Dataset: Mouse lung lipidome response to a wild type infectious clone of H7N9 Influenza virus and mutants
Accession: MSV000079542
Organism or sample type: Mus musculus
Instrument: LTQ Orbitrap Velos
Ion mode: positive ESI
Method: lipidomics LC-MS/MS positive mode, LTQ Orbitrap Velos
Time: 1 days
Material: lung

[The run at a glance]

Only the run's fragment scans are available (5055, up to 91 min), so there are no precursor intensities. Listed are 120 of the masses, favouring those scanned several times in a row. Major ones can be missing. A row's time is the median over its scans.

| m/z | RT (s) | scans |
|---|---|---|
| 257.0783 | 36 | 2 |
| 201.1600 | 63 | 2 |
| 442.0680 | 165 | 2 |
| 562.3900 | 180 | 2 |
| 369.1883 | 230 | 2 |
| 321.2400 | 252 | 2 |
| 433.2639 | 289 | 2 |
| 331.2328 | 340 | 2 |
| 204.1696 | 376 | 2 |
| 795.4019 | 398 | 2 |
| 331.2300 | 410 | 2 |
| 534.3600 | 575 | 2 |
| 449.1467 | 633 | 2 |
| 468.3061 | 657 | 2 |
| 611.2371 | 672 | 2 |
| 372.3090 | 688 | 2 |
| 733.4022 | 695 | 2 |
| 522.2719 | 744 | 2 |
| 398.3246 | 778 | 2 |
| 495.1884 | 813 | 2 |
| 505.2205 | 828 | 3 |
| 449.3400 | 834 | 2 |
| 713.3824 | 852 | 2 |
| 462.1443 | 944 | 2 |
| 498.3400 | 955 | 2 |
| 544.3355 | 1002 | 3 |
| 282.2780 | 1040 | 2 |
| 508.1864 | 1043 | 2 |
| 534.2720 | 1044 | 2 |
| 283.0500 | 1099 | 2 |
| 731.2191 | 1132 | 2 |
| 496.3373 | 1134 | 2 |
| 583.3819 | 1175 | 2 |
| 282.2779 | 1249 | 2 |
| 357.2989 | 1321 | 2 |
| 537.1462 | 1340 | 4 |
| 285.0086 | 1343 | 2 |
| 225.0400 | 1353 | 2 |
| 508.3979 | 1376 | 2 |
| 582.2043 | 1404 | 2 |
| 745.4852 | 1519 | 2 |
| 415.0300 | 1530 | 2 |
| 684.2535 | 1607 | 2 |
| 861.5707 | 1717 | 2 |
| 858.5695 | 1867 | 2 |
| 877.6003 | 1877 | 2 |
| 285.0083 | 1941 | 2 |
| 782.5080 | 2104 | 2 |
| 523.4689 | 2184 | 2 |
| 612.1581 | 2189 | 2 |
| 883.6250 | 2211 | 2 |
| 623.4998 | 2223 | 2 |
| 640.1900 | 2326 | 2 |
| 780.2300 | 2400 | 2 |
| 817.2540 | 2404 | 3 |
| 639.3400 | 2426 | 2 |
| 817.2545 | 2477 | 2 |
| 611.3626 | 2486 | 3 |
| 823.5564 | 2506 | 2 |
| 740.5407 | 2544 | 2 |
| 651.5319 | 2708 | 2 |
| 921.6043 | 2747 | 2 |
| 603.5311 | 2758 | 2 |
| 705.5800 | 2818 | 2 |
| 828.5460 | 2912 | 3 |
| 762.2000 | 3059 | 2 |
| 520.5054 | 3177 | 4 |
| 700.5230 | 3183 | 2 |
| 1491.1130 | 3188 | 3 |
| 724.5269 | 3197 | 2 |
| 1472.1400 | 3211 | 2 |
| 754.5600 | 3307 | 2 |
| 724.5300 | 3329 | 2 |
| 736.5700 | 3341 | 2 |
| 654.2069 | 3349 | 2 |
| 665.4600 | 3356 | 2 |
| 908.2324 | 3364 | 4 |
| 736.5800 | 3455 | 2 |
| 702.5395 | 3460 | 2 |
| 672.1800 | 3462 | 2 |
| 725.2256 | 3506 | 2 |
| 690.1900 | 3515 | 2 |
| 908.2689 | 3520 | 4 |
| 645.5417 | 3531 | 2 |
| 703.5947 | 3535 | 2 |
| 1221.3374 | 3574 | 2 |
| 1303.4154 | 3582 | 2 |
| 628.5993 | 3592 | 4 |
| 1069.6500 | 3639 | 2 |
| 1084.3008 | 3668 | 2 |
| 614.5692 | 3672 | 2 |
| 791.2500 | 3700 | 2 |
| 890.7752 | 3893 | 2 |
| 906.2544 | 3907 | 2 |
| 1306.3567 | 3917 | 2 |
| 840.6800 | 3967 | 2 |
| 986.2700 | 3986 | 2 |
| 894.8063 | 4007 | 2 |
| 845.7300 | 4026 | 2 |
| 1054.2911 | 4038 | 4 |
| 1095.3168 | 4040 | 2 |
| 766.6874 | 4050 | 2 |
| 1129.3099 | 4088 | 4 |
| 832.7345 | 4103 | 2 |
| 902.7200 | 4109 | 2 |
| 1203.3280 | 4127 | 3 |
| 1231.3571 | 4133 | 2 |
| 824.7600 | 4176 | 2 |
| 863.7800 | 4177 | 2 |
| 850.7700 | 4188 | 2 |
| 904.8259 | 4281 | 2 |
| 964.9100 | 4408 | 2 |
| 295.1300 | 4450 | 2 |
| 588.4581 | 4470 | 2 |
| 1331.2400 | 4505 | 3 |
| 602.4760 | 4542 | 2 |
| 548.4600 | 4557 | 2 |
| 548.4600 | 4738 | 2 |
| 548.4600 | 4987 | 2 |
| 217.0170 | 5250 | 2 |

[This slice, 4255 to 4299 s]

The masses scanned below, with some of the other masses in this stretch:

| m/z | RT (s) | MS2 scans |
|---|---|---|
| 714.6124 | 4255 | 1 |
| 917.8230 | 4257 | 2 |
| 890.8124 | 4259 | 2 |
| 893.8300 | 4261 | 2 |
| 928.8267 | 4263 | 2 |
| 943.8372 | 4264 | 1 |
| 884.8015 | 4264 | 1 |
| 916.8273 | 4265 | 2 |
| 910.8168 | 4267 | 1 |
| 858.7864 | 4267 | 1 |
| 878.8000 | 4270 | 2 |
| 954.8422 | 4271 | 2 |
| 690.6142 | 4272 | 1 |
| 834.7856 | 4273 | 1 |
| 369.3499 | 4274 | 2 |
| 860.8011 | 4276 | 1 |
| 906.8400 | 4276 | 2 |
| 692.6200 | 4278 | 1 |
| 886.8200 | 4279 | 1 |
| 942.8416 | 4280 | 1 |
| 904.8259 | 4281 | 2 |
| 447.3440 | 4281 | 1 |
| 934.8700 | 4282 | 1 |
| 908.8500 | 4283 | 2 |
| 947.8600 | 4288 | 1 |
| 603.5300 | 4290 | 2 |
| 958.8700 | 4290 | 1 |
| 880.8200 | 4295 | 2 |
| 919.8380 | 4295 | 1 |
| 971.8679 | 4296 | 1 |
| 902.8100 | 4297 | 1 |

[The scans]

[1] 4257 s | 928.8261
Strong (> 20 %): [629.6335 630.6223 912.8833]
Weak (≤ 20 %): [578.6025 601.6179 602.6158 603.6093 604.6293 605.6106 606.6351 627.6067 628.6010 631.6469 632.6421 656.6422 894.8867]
Assigned ions: 628.6010 C42H78NO2+, 627.6067 C43H79O2+. Best ion formula, uncertain: C59H110NO6+.

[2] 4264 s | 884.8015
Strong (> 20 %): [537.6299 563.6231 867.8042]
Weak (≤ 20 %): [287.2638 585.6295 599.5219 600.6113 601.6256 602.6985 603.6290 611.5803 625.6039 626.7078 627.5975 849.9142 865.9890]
Assigned product ions: 601.6256 C42H81O+, 585.6295 C42H81+. Best ion formula, uncertain: C57H106NO5+.

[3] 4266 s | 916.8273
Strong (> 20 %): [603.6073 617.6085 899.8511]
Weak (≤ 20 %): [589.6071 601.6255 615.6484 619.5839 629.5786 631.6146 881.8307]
Ion formula C58H110NO6+; adduct and structure open. Class: Glycerolipids. This scan alone may not settle the call.

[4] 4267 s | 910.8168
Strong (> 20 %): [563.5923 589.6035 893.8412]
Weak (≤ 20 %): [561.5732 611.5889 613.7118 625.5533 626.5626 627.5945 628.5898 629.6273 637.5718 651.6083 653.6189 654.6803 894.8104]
Best ion formula, uncertain: C59H108NO5+. This scan alone may not settle the call.

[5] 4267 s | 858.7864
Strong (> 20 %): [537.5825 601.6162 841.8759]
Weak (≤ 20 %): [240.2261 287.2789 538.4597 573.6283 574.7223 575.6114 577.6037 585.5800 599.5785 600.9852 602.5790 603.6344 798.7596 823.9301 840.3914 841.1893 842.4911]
Assigned ions: 585.5800 C37H77O4+, 575.6114 C40H79O+, 573.6283 C41H81+. Best ion formula, uncertain: C55H104NO5+.

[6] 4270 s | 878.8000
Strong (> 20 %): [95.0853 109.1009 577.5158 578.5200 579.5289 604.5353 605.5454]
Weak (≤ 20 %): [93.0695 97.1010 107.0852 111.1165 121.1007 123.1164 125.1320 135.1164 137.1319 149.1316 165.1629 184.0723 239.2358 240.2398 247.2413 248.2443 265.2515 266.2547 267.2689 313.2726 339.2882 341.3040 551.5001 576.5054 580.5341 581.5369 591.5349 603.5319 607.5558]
Best ion formula, uncertain: C55H106NO6+.

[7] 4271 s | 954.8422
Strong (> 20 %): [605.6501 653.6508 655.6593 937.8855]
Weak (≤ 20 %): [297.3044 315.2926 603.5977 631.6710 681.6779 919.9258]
Best ion formula, uncertain: C61H112NO6+. Some main peaks are unassigned, so the spectrum may be mixed.

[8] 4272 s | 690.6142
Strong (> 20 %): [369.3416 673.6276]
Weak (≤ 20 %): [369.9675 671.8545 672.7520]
Best ion formula, uncertain: C47H80NO2+.

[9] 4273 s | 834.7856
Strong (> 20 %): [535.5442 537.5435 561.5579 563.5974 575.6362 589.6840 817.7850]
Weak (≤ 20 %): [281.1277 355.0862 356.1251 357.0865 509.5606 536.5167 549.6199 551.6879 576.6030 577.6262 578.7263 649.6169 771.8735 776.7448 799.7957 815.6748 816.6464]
Peaks explained: 776.7448 C50H98NO4+, 577.6262 C40H81O+, 561.5579 C38H73O2+, 535.5442 C36H71O2+. Best ion formula, uncertain: C53H104NO5+.
Possible structures for C53H103NO5 [M+H]+ (probability): CCCCCCCCCCCCCCCCCCCC=CC(O)C(CO)NC(=O)CCCCCCCCCCCOC(=O)CCCCCCCCCCCCCCCC, p=4%; CCCCCCCCCCCCCCCCCCC=CC(O)C(CO)NC(=O)CCCCCCCCCCCCOC(=O)CCCCCCCCCCCCCCCC, p=4%; CCCCCCCCCCCCCCCCCCCCCC=CC(O)C(CO)NC(=O)CCCCCCCCCCCOC(=O)CCCCCCCCCCCCCC, p=3%; CCCCCCCCCCCCCCCCCCCC=CC(O)C(CO)NC(=O)CCCCCCCCCCCCOC(=O)CCCCCCCCCCCCCCC, p=3%; something else, p=86%

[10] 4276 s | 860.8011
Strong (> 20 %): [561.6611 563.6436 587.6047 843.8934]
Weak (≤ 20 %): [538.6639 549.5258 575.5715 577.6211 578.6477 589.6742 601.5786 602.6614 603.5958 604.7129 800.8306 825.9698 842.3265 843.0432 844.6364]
Best ion formula, uncertain: C55H106NO5+. This scan alone may not settle the call.

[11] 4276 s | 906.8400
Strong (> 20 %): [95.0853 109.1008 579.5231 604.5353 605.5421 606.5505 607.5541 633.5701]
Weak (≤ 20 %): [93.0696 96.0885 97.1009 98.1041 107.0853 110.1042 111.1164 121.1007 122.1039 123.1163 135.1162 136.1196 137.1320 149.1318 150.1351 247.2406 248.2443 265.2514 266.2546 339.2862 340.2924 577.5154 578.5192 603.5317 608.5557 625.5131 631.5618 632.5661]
Level 4: C57H112NO6+.

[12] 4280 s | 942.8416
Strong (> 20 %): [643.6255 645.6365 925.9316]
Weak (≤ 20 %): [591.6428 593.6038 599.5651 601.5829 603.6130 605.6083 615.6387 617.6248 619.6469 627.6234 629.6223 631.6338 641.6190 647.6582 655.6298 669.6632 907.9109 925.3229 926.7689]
Fragments: 641.6190 C44H81O2+, 629.6223 C43H81O2+, 627.6234 C40H83O4+, 615.6387 C43H83O+. Best ion formula, uncertain: C60H112NO6+.

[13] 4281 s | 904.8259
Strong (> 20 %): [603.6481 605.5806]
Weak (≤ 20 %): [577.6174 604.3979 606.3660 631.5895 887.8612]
Ion formula C57H110NO6+; adduct and structure open. This scan alone may not settle the call. Some main peaks are unassigned, so the spectrum may be mixed.

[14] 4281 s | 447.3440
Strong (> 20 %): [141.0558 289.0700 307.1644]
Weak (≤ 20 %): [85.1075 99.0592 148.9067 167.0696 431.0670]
Best ion formula, uncertain: C28H47O4+. This scan alone may not settle the call. Some main peaks are unassigned, so the spectrum may be mixed.

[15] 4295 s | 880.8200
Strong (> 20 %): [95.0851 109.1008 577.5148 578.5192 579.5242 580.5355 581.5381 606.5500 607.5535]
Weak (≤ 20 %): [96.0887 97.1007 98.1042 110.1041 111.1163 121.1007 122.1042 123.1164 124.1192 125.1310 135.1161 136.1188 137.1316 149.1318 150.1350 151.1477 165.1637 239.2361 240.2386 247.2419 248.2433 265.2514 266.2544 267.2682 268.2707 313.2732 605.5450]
Small ions: 123.1164 C9H15+, 111.1163 C8H15+, 109.1008 C8H13+, 97.1007 C7H13+, 95.0851 C7H11+.

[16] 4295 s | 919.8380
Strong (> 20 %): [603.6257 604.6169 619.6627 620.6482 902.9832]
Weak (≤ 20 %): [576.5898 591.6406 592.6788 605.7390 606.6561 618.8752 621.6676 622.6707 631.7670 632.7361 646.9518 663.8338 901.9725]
Best ion formula, uncertain: C57H111N2O6+. Another ion of the same compound would help confirm this.

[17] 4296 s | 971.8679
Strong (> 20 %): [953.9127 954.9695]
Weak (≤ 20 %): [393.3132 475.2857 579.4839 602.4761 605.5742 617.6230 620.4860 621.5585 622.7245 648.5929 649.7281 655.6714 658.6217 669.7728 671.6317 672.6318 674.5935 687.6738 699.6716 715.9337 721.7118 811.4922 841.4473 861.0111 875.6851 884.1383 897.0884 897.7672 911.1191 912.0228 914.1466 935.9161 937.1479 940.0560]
Best ion formula, uncertain: C61H115N2O6+. Another ion of the same compound would help confirm this.

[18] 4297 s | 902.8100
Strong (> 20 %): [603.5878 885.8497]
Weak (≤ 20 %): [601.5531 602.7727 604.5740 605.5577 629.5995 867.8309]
Best ion formula, uncertain: C57H108NO6+. This scan alone may not settle the call.

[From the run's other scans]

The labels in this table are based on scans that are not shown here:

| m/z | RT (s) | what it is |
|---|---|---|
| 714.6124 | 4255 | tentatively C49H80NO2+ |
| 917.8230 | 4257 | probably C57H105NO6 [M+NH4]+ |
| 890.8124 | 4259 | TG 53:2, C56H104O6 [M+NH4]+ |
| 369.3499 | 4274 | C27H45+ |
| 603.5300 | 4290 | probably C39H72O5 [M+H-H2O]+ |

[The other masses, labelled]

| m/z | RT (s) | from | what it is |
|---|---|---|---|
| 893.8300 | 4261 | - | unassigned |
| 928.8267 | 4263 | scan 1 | tentatively C59H110NO6+ |
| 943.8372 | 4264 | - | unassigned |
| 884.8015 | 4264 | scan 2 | tentatively C57H106NO5+ |
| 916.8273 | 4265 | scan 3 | probably C58H110NO6+ |
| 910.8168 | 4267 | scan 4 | tentatively C59H108NO5+ |
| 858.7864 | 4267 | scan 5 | tentatively C55H104NO5+ |
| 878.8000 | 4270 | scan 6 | perhaps an isotope peak of C55H106NO6+ |
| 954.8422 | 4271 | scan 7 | tentatively C61H112NO6+ (the spectrum may be mixed) |
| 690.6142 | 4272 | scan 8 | tentatively C47H80NO2+ |
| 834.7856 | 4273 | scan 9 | tentatively C53H104NO5+ |
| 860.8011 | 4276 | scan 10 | tentatively C55H106NO5+ |
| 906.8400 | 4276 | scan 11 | C57H112NO6+ |
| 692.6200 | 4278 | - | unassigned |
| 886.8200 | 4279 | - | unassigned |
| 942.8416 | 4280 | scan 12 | tentatively C60H112NO6+ |
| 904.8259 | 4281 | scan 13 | probably C57H110NO6+ (the spectrum may be mixed) |
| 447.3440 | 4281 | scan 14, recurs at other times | tentatively C28H47O4+ (the spectrum may be mixed) (perhaps background, or a peak's tail) |
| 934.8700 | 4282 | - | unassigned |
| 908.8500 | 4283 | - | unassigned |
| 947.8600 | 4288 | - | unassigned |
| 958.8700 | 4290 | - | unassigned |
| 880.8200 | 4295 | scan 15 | unassigned |
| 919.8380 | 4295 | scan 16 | tentatively C57H111N2O6+ |
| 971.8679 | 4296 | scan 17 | tentatively C61H115N2O6+ |
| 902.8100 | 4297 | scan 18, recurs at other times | tentatively C57H108NO6+ (perhaps background, or a peak's tail) |